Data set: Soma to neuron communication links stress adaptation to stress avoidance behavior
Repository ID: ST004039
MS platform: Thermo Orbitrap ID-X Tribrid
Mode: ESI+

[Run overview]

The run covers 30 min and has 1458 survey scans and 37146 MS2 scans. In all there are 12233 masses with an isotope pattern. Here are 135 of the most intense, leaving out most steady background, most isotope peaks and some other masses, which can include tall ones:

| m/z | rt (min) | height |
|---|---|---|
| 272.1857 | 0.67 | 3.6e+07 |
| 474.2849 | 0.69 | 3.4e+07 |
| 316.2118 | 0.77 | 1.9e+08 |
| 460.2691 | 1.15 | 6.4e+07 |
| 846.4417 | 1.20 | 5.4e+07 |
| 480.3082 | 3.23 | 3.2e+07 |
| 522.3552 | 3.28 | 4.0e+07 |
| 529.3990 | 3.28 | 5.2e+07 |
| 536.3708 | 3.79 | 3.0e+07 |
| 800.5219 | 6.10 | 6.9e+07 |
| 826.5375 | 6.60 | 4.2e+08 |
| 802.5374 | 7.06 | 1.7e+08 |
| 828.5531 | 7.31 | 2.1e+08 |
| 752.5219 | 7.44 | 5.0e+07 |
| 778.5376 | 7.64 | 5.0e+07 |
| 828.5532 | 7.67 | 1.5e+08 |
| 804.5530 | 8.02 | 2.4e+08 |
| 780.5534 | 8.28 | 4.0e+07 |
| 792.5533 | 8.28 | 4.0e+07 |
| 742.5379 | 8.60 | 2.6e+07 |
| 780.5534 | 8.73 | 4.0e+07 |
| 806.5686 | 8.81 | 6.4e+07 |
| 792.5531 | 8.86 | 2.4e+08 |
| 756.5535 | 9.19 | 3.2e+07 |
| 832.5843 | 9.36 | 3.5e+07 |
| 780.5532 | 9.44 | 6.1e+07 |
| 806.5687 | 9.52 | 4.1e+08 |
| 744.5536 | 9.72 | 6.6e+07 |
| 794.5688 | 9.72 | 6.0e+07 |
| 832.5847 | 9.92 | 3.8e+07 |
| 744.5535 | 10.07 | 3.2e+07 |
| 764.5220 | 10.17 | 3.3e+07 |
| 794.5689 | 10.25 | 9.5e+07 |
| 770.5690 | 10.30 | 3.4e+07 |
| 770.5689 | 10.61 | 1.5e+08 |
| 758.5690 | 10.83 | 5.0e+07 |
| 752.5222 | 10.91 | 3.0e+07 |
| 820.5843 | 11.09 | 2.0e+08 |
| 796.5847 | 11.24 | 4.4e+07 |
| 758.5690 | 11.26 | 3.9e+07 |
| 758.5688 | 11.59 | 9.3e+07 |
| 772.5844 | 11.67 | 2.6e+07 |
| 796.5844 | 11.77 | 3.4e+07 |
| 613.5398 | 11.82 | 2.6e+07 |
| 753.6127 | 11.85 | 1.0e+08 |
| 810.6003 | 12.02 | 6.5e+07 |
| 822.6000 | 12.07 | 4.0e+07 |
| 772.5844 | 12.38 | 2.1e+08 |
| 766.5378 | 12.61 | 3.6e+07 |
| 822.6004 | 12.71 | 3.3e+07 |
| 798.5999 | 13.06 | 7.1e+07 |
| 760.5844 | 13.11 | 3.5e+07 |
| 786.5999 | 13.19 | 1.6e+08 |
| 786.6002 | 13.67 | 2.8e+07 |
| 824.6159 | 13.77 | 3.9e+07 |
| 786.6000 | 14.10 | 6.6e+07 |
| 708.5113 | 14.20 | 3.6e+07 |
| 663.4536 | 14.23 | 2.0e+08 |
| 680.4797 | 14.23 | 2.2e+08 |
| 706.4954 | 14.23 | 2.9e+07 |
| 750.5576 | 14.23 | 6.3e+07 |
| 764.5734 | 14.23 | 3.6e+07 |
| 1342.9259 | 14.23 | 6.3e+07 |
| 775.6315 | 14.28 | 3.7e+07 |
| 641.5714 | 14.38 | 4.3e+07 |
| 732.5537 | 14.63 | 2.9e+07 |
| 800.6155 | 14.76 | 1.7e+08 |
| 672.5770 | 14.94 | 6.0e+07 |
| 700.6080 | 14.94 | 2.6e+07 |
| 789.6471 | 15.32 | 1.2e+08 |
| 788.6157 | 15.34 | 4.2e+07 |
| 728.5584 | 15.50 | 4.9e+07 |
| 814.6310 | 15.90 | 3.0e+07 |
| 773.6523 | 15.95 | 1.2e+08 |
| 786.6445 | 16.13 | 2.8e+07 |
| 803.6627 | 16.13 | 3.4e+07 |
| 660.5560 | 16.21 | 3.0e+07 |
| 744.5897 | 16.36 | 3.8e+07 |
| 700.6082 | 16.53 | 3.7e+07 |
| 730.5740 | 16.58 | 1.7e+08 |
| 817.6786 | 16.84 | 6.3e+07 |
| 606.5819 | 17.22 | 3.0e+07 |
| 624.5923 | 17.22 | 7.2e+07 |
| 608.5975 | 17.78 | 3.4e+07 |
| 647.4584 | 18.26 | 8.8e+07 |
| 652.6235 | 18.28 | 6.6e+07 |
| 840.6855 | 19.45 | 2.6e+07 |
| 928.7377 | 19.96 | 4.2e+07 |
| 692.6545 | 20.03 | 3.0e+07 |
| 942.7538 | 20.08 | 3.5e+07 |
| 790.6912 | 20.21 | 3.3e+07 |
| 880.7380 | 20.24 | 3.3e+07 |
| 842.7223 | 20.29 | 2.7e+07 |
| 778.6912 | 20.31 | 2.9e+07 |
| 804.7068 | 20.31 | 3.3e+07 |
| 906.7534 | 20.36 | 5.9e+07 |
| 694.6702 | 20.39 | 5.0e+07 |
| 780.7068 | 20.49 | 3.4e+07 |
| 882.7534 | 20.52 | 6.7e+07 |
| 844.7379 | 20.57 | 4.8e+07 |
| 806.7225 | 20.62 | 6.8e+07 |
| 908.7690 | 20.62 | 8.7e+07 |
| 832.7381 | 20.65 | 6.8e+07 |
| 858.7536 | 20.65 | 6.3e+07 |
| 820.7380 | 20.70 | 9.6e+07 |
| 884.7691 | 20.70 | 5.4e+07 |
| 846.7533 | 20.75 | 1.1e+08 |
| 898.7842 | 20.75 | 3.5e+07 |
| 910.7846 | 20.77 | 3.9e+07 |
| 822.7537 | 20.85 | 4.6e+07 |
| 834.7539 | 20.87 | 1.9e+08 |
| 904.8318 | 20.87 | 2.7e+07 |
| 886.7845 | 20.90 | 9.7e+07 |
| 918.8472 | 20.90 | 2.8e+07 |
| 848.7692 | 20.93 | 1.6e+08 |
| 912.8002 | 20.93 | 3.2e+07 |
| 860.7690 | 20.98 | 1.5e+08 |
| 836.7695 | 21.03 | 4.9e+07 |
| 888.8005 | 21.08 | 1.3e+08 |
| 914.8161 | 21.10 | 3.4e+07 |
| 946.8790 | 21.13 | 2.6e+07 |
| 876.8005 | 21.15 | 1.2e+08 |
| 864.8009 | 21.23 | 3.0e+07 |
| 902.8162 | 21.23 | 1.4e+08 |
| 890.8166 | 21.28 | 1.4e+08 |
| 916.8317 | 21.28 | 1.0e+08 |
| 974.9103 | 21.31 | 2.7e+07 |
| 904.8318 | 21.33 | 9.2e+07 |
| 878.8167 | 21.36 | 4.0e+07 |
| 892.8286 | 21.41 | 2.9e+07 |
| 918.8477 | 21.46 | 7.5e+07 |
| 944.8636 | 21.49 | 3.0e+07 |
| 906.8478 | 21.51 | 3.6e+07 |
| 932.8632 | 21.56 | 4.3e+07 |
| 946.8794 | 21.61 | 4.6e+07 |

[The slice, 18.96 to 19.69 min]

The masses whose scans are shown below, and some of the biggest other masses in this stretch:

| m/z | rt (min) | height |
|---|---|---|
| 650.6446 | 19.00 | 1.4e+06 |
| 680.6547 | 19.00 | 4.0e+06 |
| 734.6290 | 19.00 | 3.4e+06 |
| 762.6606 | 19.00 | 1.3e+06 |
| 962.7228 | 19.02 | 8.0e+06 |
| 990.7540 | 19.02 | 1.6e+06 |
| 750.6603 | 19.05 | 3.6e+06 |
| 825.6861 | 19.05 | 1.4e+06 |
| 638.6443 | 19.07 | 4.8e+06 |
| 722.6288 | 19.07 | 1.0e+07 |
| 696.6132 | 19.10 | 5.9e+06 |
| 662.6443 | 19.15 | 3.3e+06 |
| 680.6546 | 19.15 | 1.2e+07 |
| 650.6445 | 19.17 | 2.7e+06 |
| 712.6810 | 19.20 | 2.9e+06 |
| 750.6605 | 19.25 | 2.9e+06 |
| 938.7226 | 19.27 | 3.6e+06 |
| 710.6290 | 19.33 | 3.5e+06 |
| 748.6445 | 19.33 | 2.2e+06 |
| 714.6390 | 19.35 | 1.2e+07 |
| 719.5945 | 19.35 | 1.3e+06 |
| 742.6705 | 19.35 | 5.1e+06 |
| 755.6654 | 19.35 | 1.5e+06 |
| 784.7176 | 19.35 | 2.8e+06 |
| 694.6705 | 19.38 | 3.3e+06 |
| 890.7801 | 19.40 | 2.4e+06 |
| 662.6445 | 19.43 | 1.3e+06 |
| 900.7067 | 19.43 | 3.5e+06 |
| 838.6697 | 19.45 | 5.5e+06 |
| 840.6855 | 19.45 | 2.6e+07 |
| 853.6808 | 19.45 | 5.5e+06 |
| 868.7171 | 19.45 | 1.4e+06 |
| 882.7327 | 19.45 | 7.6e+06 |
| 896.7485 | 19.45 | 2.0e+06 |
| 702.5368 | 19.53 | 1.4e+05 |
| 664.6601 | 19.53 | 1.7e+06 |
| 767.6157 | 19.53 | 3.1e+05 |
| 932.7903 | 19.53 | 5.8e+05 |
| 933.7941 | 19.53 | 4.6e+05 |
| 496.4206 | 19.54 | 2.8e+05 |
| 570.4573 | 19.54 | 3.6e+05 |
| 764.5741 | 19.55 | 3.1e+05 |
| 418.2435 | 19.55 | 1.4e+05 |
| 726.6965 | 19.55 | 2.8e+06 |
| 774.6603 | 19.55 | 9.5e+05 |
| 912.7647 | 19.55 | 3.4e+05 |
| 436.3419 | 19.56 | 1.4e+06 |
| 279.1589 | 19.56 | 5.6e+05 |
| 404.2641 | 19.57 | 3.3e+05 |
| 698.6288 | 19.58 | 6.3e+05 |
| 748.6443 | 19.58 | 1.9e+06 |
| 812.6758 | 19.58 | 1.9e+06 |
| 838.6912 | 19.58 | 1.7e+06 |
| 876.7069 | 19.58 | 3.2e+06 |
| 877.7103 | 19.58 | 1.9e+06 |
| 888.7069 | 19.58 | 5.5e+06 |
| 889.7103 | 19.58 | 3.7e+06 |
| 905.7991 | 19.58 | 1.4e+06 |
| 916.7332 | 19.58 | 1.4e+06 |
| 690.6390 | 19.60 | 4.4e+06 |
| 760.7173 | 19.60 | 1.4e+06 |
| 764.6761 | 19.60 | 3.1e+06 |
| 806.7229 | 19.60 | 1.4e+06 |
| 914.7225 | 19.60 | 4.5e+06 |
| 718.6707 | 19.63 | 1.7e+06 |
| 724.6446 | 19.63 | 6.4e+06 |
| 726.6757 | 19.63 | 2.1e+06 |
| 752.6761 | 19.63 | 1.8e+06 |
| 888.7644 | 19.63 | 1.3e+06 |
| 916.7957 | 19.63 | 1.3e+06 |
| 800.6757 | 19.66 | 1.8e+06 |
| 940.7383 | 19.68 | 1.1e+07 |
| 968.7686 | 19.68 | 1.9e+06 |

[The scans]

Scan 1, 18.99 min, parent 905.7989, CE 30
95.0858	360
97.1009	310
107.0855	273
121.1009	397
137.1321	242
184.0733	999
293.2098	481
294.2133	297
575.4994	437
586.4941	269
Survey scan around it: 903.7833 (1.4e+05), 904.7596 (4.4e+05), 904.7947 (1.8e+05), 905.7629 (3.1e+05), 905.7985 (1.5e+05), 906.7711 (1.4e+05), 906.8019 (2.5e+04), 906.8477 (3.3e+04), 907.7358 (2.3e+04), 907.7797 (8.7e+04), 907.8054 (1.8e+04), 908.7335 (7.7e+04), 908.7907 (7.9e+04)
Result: Small ions: 137.1321 C10H17+, 121.1009 C9H13+, 107.0855 C8H11+, 97.1009 C7H13+, 95.0858 C7H11+. The spectrum may be mixed.

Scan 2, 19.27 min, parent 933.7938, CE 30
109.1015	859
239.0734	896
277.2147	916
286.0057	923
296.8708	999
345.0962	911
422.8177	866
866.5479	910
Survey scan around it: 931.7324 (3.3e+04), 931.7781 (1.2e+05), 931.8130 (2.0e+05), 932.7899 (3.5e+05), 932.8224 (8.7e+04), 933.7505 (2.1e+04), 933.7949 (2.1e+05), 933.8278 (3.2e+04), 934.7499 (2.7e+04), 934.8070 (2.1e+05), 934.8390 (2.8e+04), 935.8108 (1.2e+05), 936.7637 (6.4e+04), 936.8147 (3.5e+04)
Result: Best ion formula, uncertain: C57H106NO8+. What was isolated is the M+1 isotope of that ion.

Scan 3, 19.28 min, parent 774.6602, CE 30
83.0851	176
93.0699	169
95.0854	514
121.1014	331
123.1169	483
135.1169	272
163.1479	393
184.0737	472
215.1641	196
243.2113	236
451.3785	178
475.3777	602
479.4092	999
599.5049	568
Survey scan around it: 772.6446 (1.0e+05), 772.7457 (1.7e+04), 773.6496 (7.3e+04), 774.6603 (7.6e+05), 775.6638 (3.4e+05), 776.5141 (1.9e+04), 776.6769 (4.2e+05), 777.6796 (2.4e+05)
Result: Lipid: TG 45:4 (C48H84O6, [M+NH4]+).
Assigned peaks: 83.0851 = C6H11+ | 93.0699 = C7H9+ | 95.0854 = C7H11+ | 121.1014 = C9H13+ | 123.1169 = C9H15+ | 135.1169 = C10H15+ | 163.1479 = C12H19+ | 215.1641 = C12H23O3+ | 451.3785 = C28H51O4+ | 475.3777 = C30H51O4+ | 479.4092 = C30H55O4+

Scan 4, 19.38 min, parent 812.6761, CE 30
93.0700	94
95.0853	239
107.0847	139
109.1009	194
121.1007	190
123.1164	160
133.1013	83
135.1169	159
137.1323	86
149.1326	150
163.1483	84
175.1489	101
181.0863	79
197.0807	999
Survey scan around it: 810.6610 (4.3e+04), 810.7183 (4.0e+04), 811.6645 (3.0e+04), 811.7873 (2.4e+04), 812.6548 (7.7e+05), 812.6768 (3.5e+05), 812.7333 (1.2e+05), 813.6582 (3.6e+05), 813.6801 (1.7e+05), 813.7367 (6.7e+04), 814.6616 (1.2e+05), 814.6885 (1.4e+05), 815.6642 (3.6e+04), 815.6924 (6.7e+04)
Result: Ion C51H90NO6+, likely [M+NH4]+ of C51H86O6; structure open. The spectrum may be mixed.
Assigned peaks: 93.0700 = C7H9+ | 95.0853 = C7H11+ | 107.0847 = C8H11+ | 109.1009 = C8H13+ | 121.1007 = C9H13+ | 123.1164 = C9H15+ | 133.1013 = C10H13+ | 135.1169 = C10H15+ | 137.1323 = C10H17+ | 149.1326 = C11H17+ | 163.1483 = C12H19+ | 181.0863 = C10H13O3+ | 197.0807 = C10H13O4+

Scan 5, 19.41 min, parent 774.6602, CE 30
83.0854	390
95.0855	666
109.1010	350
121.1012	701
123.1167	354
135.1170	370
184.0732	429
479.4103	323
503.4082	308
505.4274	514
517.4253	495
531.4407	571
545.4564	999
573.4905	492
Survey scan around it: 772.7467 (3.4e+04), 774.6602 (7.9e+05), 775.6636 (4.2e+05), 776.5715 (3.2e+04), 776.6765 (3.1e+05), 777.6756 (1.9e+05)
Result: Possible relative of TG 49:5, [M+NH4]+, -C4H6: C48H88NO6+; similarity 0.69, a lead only. Small ions: 135.1170 C10H15+, 123.1167 C9H15+, 121.1012 C9H13+, 109.1010 C8H13+, 95.0855 C7H11+, 83.0854 C6H11+.

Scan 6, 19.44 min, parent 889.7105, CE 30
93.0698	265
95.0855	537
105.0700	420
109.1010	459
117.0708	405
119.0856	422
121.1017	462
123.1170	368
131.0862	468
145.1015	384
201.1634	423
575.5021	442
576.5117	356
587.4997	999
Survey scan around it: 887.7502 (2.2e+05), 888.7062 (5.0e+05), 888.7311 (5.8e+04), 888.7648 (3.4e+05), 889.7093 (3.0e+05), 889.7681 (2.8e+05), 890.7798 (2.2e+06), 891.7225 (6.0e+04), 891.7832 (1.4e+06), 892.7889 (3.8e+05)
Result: Ion formula C57H94NO6+; adduct and structure open. Likely class: Glycerolipids. What was isolated is the M+1 isotope of that ion.

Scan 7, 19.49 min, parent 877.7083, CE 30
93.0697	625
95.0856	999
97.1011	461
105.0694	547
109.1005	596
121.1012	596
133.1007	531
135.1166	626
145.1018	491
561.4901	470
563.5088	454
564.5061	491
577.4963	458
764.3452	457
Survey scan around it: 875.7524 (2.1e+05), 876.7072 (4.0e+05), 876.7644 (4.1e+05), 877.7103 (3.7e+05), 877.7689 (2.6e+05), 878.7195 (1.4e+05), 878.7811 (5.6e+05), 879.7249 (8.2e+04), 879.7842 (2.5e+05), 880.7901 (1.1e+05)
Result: Ion formula C56H94NO6+; adduct and structure open. Likely class: Glycerolipids. What was isolated is the M+1 isotope of that ion.

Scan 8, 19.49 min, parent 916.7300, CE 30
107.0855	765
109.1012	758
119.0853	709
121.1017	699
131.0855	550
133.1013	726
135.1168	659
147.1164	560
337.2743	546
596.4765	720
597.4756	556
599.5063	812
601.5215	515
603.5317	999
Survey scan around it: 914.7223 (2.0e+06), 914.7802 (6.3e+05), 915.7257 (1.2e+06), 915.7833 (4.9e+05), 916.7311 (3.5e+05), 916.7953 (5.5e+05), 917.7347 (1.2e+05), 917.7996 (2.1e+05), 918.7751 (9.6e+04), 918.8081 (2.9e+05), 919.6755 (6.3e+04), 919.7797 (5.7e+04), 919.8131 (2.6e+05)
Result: Best ion formula, uncertain: C59H96NO6+. What was isolated is the M+2 isotope of that ion. The spectrum may be mixed.

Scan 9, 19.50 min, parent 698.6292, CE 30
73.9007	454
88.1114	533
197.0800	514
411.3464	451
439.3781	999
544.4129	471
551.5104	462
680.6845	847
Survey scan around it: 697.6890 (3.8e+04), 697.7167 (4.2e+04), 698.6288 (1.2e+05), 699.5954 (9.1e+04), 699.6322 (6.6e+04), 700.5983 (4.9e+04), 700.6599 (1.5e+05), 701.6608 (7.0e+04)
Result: Best ion formula, uncertain: C42H84NO6+.
Assigned peaks: 197.0800 = C10H13O4+ | 411.3464 = C25H47O4+ | 439.3781 = C27H51O4+

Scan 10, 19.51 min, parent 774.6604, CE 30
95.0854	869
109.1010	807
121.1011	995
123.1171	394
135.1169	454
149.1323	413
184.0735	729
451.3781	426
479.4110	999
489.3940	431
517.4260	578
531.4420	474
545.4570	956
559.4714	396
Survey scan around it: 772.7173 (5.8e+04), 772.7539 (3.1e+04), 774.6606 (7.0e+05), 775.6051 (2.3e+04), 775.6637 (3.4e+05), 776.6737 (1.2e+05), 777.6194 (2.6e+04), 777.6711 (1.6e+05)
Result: Small ions: 149.1323 C11H17+, 135.1169 C10H15+, 121.1011 C9H13+, 109.1010 C8H13+, 95.0854 C7H11+.

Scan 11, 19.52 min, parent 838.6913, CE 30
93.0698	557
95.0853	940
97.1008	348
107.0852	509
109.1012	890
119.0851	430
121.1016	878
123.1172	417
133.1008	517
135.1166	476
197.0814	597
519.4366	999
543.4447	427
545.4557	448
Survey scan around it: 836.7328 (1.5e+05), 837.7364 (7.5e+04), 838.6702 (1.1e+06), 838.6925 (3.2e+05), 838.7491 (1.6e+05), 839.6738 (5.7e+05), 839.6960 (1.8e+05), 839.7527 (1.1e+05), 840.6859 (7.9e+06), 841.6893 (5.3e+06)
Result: Ion formula C53H92NO6+; adduct and structure open. Likely class: Glycerolipids. The spectrum may be mixed.
Assigned peaks: 93.0698 = C7H9+ | 95.0853 = C7H11+ | 97.1008 = C7H13+ | 107.0852 = C8H11+ | 109.1012 = C8H13+ | 119.0851 = C9H11+ | 121.1016 = C9H13+ | 123.1172 = C9H15+ | 133.1008 = C10H13+ | 135.1166 = C10H15+ | 197.0814 = C10H13O4+ | 545.4557 = C35H61O4+

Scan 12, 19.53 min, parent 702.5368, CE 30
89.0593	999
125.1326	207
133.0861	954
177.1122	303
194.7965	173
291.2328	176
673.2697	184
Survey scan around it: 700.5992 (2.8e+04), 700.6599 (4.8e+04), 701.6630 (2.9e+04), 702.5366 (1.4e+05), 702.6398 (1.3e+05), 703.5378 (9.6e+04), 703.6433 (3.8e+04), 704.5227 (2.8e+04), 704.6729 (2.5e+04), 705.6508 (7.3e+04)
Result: Ion C35H76NO12+, likely [M+NH4]+ of C35H72O12; structure open. Likely class: Organooxygen compounds.
Assigned peaks: 89.0593 = C4H9O2+ | 125.1326 = C9H17+ | 133.0861 = C6H13O3+ | 177.1122 = C8H17O4+
Candidates for C35H72O12 [M+NH4]+, with the chance of each: CCCCCCCCCCCCCOCCOCCOCCOCCOCCOCCOCCOCCOCCOCCOCCO, p=0.49 | CC(C)CCCCCCCCCCOCCOCCOCCOCCOCCOCCOCCOCCOCCOCCOCCO, p=0.03 | none of these, p=0.48

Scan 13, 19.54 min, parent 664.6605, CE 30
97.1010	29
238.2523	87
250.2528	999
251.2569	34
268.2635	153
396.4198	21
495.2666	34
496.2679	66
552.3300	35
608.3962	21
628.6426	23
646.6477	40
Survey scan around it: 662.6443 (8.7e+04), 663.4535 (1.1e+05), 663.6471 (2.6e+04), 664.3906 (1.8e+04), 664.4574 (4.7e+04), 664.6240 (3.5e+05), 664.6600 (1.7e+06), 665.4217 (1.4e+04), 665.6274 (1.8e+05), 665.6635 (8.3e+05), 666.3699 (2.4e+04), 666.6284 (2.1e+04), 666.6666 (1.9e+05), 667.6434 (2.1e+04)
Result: Ion formula C43H86NO3+; adduct and structure open. Likely class: Sphingolipids.
Assigned peaks: 238.2523 = C16H32N+ | 250.2528 = C17H32N+ | 268.2635 = C17H34NO+ | 646.6477 = C43H84NO2+ (loss of H2O)

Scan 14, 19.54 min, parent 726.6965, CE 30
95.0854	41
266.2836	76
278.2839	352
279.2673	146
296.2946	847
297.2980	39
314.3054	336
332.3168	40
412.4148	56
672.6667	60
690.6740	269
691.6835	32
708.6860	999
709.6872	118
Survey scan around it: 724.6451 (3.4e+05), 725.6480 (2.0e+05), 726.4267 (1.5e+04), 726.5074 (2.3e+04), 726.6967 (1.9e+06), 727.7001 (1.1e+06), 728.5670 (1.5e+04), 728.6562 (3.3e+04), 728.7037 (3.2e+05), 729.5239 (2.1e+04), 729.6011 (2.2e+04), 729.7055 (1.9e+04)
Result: Lipid Cer 45:0;O4 (C45H91NO5, [M+H]+); chains and positions are not fixed.
Assigned peaks: 95.0854 = C7H11+ | 266.2836 = C18H36N+ | 278.2839 = C19H36N+ | 279.2673 = C19H35O+ | 296.2946 = C19H38NO+ | 314.3054 = C19H40NO2+ | 412.4148 = C26H54NO2+ | 690.6740 = C45H88NO3+ (loss of 2 H2O) | 708.6860 = C45H90NO4+ (loss of H2O)

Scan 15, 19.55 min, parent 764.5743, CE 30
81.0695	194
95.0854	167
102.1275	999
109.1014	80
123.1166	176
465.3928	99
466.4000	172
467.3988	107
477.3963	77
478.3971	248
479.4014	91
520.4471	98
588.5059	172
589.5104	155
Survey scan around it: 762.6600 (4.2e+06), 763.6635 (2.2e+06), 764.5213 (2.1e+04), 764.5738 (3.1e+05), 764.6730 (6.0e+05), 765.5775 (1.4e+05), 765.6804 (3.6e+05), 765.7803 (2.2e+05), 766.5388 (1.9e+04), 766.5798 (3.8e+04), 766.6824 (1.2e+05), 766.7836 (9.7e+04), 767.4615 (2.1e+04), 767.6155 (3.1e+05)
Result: Small ions: 123.1166 C9H15+, 109.1014 C8H13+, 102.1275 C6H16N+, 95.0854 C7H11+, 81.0695 C6H9+. The spectrum may be mixed.

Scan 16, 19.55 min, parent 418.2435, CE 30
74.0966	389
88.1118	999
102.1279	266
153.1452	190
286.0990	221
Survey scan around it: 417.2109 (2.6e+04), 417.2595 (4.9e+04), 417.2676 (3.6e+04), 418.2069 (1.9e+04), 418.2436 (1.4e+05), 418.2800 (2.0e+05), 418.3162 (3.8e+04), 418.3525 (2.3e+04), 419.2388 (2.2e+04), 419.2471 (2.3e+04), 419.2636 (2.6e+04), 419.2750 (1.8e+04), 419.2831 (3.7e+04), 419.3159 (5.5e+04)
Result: Ranked ion formulas (unconfirmed): C20H36NO8+, score 0.81. Small ions: 102.1279 C6H16N+, 88.1118 C5H14N+, 74.0966 C4H12N+. The spectrum may be mixed.

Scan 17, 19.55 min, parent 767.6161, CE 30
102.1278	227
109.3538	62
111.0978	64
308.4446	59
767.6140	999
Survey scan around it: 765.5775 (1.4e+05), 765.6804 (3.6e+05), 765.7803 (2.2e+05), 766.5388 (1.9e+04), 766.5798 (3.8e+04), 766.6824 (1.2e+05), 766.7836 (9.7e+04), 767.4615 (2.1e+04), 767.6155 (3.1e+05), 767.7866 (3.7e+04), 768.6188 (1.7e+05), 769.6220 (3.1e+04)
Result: Best ion formula, uncertain: C47H84NaO6+. A better scan would help confirm this.

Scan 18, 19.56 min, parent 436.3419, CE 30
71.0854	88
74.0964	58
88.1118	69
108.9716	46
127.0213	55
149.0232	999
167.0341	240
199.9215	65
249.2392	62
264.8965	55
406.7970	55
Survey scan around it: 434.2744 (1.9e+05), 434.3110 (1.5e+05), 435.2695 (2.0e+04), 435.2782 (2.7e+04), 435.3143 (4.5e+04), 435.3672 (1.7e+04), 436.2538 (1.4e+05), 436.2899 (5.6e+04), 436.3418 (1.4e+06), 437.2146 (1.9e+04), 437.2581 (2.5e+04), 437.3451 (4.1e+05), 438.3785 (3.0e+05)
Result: Ion C26H46NO4+, likely [M+NH4]+ of C26H42O4; structure open. Likely class: Benzene and substituted derivatives.
Assigned peaks: 71.0854 = C5H11+ | 149.0232 = C8H5O3+ | 167.0341 = C8H7O4+
Candidates for C26H42O4 [M+NH4]+, with the chance of each: Dinonyl phthalate, CCCCCCCCCOC(=O)c1ccccc1C(=O)OCCCCCCCCC, p=0.11 | Octyl decyl phthalate, CCCCCCCCCCOC(=O)c1ccccc1C(=O)OCCCCCCCC, p=0.05 | 1-O-heptyl 2-O-undecyl benzene-1,2-dicarboxylate, CCCCCCCCCCCOC(=O)c1ccccc1C(=O)OCCCCCCC, p=0.04 | bis(2-ethylheptyl) benzene-1,2-dicarboxylate, CCCCCC(CC)COC(=O)c1ccccc1C(=O)OCC(CC)CCCCC, p=0.03 | none of these, p=0.77

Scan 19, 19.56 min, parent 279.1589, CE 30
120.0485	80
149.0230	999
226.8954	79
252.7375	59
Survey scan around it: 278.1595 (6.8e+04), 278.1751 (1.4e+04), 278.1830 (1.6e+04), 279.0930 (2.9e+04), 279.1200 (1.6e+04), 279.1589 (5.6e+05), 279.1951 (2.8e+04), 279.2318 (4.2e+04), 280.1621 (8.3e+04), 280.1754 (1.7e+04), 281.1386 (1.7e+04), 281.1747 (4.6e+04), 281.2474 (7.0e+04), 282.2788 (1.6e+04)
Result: Ion formula C16H23O4+; adduct and structure open. Likely class: Benzene and substituted derivatives.
Assigned peaks: 149.0230 = C8H5O3+ (loss of C8H18O)
Candidates for C16H22O4 [M+H]+, with the chance of each: Dibutyl phthalate, CCCCOC(=O)c1ccccc1C(=O)OCCCC, p=0.26 | Octyl hydrogen phthalate, CCCCCCCCOC(=O)c1ccccc1C(=O)O, p=0.04 | Diisobutyl phthalate, CC(C)COC(=O)c1ccccc1C(=O)OCC(C)C, p=0.04 | none of these, p=0.66

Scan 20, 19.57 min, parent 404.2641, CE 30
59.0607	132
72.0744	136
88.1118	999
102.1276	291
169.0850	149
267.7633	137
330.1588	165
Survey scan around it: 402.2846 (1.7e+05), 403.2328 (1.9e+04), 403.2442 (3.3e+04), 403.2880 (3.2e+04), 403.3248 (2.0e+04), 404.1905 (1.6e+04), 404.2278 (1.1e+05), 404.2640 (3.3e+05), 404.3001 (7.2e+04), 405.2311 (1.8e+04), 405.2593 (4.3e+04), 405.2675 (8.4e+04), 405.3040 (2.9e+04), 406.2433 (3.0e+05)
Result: Best ion formula, uncertain: C20H38NO7+. A better scan would help confirm this.
Assigned peaks: 88.1118 = C5H14N+ | 102.1276 = C6H16N+ | 169.0850 = C9H13O3+

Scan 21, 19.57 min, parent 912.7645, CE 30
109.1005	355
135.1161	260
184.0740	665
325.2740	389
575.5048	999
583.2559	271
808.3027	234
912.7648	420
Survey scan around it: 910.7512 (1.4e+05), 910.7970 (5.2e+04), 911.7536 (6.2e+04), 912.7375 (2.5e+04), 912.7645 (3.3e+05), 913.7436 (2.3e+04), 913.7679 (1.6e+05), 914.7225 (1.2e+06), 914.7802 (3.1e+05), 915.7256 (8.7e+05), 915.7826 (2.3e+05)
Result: Small ions: 135.1161 C10H15+, 109.1005 C8H13+.

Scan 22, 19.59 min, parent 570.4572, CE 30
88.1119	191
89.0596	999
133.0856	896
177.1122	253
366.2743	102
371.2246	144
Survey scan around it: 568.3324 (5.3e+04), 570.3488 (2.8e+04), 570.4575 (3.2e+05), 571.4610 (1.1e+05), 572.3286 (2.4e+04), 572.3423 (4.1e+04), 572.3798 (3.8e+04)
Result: Ion C29H64NO9+, likely [M+NH4]+ of C29H60O9; structure open. Likely class: Organooxygen compounds.
Assigned peaks: 89.0596 = C4H9O2+ | 133.0856 = C6H13O3+ | 177.1122 = C8H17O4+
Candidates for C29H60O9 [M+NH4]+, with the chance of each: CCCCCCCCCCCC(C)OCCOCCOCCOCCOCCOCCOCCOCCO, p=0.26 | CCCCCCCCCCCCCOCCOCCOCCOCCOCCOCCOCCOCCO, p=0.14 | CCCCCCCCCCC(CC)OCCOCCOCCOCCOCCOCCOCCOCCO (in silico), p=0.04 | CCCCCCC(CCCCCC)OCCOCCOCCOCCOCCOCCOCCOCCO (in silico), p=0.03 | none of these, p=0.53

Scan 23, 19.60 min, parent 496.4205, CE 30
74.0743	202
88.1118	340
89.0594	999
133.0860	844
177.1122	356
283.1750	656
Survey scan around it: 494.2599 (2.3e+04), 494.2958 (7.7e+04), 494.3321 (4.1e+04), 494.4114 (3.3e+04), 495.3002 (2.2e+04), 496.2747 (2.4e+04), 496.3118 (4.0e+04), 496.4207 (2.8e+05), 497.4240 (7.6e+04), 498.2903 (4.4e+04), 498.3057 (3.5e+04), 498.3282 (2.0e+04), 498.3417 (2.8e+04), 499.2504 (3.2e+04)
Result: Ion formula C26H58NO7+; adduct and structure open. Likely class: Organooxygen compounds.
Assigned peaks: 283.1750 = C12H27O7+

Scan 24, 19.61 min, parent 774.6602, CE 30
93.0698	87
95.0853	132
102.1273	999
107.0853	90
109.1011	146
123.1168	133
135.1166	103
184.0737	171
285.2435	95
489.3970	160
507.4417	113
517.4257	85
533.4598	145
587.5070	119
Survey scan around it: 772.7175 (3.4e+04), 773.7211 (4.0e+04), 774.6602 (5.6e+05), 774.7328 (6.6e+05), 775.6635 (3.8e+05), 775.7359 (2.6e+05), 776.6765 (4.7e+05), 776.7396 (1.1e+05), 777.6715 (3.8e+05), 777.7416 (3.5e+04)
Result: Ion formula C48H88NO6+; adduct and structure open. Likely class: Glycerolipids.
Assigned peaks: 93.0698 = C7H9+ | 95.0853 = C7H11+ | 107.0853 = C8H11+ | 109.1011 = C8H13+ | 123.1168 = C9H15+ | 135.1166 = C10H15+

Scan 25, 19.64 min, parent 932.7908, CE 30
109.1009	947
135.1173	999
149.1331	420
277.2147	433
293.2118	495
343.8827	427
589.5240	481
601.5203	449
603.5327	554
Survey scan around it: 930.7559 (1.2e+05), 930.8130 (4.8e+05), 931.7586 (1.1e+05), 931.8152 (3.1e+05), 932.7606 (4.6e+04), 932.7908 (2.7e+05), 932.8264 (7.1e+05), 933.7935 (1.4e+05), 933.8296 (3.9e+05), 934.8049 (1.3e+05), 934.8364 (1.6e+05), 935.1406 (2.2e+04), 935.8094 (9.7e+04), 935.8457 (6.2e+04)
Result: Best ion formula, uncertain: C57H106NO8+. The spectrum may be mixed.
Assigned peaks: 109.1009 = C8H13+ | 135.1173 = C10H15+ | 149.1331 = C11H17+ | 277.2147 = C18H29O2+ | 603.5327 = C39H71O4+

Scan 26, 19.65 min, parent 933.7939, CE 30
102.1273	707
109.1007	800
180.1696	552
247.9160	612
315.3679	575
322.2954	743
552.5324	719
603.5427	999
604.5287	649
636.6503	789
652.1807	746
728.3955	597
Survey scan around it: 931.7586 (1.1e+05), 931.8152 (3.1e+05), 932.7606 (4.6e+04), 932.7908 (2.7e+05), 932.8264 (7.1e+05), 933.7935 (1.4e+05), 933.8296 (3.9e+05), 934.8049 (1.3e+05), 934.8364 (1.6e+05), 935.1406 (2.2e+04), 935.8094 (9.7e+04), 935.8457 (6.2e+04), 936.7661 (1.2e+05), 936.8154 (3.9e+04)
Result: Best ion formula, uncertain: C57H106NO8+. What was isolated is the M+1 isotope of that ion. The spectrum may be mixed.

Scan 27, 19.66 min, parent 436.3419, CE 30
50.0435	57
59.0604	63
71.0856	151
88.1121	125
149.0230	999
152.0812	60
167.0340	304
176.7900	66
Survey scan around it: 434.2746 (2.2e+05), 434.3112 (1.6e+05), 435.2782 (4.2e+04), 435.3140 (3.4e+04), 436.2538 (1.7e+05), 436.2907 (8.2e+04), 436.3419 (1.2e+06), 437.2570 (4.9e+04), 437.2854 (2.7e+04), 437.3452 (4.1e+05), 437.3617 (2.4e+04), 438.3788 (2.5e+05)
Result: Ion C26H46NO4+, likely [M+NH4]+ of C26H42O4; structure open. Likely class: Benzene and substituted derivatives.
Assigned peaks: 71.0856 = C5H11+ | 149.0230 = C8H5O3+ | 167.0340 = C8H7O4+
Candidates for C26H42O4 [M+NH4]+, with the chance of each: Dinonyl phthalate, CCCCCCCCCOC(=O)c1ccccc1C(=O)OCCCCCCCCC, p=0.11 | Octyl decyl phthalate, CCCCCCCCCCOC(=O)c1ccccc1C(=O)OCCCCCCCC, p=0.05 | 1-O-heptyl 2-O-undecyl benzene-1,2-dicarboxylate, CCCCCCCCCCCOC(=O)c1ccccc1C(=O)OCCCCCCC, p=0.04 | bis(2-ethylheptyl) benzene-1,2-dicarboxylate, CCCCCC(CC)COC(=O)c1ccccc1C(=O)OCC(CC)CCCCC, p=0.03 | none of these, p=0.77

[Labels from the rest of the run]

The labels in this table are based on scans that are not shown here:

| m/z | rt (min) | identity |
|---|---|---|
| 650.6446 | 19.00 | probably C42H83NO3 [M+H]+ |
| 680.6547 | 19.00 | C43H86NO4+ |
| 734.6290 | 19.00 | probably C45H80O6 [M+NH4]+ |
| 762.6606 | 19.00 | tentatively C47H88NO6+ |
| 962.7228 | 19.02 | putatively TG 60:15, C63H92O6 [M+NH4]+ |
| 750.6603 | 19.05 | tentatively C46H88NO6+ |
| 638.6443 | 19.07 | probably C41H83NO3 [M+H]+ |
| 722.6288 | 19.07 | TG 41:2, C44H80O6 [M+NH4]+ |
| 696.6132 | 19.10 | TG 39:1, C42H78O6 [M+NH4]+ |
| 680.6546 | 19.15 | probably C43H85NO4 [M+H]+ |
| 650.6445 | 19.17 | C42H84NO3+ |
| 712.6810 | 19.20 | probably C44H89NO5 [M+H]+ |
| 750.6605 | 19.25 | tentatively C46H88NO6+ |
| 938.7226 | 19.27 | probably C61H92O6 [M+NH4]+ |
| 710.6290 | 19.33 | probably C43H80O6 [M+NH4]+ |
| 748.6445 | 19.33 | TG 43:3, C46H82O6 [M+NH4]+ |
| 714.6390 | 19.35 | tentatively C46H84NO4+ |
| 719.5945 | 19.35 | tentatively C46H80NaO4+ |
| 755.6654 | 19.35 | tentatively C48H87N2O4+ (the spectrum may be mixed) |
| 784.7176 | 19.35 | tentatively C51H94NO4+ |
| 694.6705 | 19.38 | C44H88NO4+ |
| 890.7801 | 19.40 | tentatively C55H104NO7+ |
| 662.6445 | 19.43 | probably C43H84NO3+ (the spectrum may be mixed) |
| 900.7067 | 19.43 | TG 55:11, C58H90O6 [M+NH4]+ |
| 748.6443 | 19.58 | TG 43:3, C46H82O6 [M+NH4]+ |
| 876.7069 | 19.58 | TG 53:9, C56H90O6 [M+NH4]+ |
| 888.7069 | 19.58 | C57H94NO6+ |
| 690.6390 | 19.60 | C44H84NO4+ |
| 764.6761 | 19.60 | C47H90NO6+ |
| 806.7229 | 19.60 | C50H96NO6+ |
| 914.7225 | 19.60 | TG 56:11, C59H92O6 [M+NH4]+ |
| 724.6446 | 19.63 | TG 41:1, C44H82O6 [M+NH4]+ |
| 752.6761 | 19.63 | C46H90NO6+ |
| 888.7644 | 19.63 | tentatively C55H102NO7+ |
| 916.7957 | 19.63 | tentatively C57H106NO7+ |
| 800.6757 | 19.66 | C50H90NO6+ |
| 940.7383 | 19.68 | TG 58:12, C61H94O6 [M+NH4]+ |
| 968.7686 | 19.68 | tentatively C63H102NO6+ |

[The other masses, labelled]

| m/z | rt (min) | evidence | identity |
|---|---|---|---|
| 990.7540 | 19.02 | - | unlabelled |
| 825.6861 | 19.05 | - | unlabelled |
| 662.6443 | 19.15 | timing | probably [M+H-H2O]+ of the molecule that gives 680.6546 (C43H85NO4) |
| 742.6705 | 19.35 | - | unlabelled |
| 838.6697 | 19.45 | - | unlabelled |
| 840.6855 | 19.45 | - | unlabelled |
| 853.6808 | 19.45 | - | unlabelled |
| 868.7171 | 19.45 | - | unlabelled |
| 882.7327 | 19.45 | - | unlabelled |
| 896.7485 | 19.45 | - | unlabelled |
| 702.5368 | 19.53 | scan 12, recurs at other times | probably C35H72O12 [M+NH4]+ (perhaps background, or a peak's tail) |
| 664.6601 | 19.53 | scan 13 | C43H86NO3+ |
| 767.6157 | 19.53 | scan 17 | tentatively C47H84NaO6+ |
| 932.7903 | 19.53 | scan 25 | tentatively C57H106NO8+ (the spectrum may be mixed) |
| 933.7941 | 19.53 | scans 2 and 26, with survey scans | probably an isotope peak of 932.7903 |
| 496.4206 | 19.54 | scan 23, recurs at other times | C26H58NO7+ (perhaps background, or a peak's tail) |
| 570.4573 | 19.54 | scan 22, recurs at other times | probably C29H60O9 [M+NH4]+ (perhaps background, or a peak's tail) |
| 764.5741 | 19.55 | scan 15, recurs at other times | unlabelled (perhaps background, or a peak's tail) |
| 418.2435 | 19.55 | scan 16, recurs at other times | unlabelled (perhaps background, or a peak's tail) |
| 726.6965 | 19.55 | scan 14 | Cer 45:0;O4, C45H91NO5 [M+H]+ |
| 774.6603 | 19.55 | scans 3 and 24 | TG 45:4, C48H84O6 [M+NH4]+ |
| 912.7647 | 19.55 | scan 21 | unlabelled |
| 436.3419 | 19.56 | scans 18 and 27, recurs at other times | probably C26H42O4 [M+NH4]+ (perhaps background, or a peak's tail) |
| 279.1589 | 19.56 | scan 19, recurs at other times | C16H23O4+ (perhaps background, or a peak's tail) |
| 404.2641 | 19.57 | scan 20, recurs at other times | tentatively C20H38NO7+ (perhaps background, or a peak's tail) |
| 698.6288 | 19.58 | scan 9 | tentatively C42H84NO6+ |
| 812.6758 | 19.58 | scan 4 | probably C51H86O6 [M+NH4]+ (the spectrum may be mixed) |
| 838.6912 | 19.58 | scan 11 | C53H92NO6+ (the spectrum may be mixed) |
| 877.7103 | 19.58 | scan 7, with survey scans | probably an isotope peak of 876.7069 |
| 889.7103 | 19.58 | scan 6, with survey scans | probably an isotope peak of 888.7069 |
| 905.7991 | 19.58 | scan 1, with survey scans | probably an isotope peak of 904.7957 |
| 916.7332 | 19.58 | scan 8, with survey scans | probably an isotope peak of 914.7225 |
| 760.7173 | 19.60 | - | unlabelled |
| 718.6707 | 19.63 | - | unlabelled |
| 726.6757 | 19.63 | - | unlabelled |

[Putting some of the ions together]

- At 19.15 min, 2 masses probably come from one molecule, C43H85NO4: 680.6546 [M+H]+ and 662.6443 [M+H-H2O]+.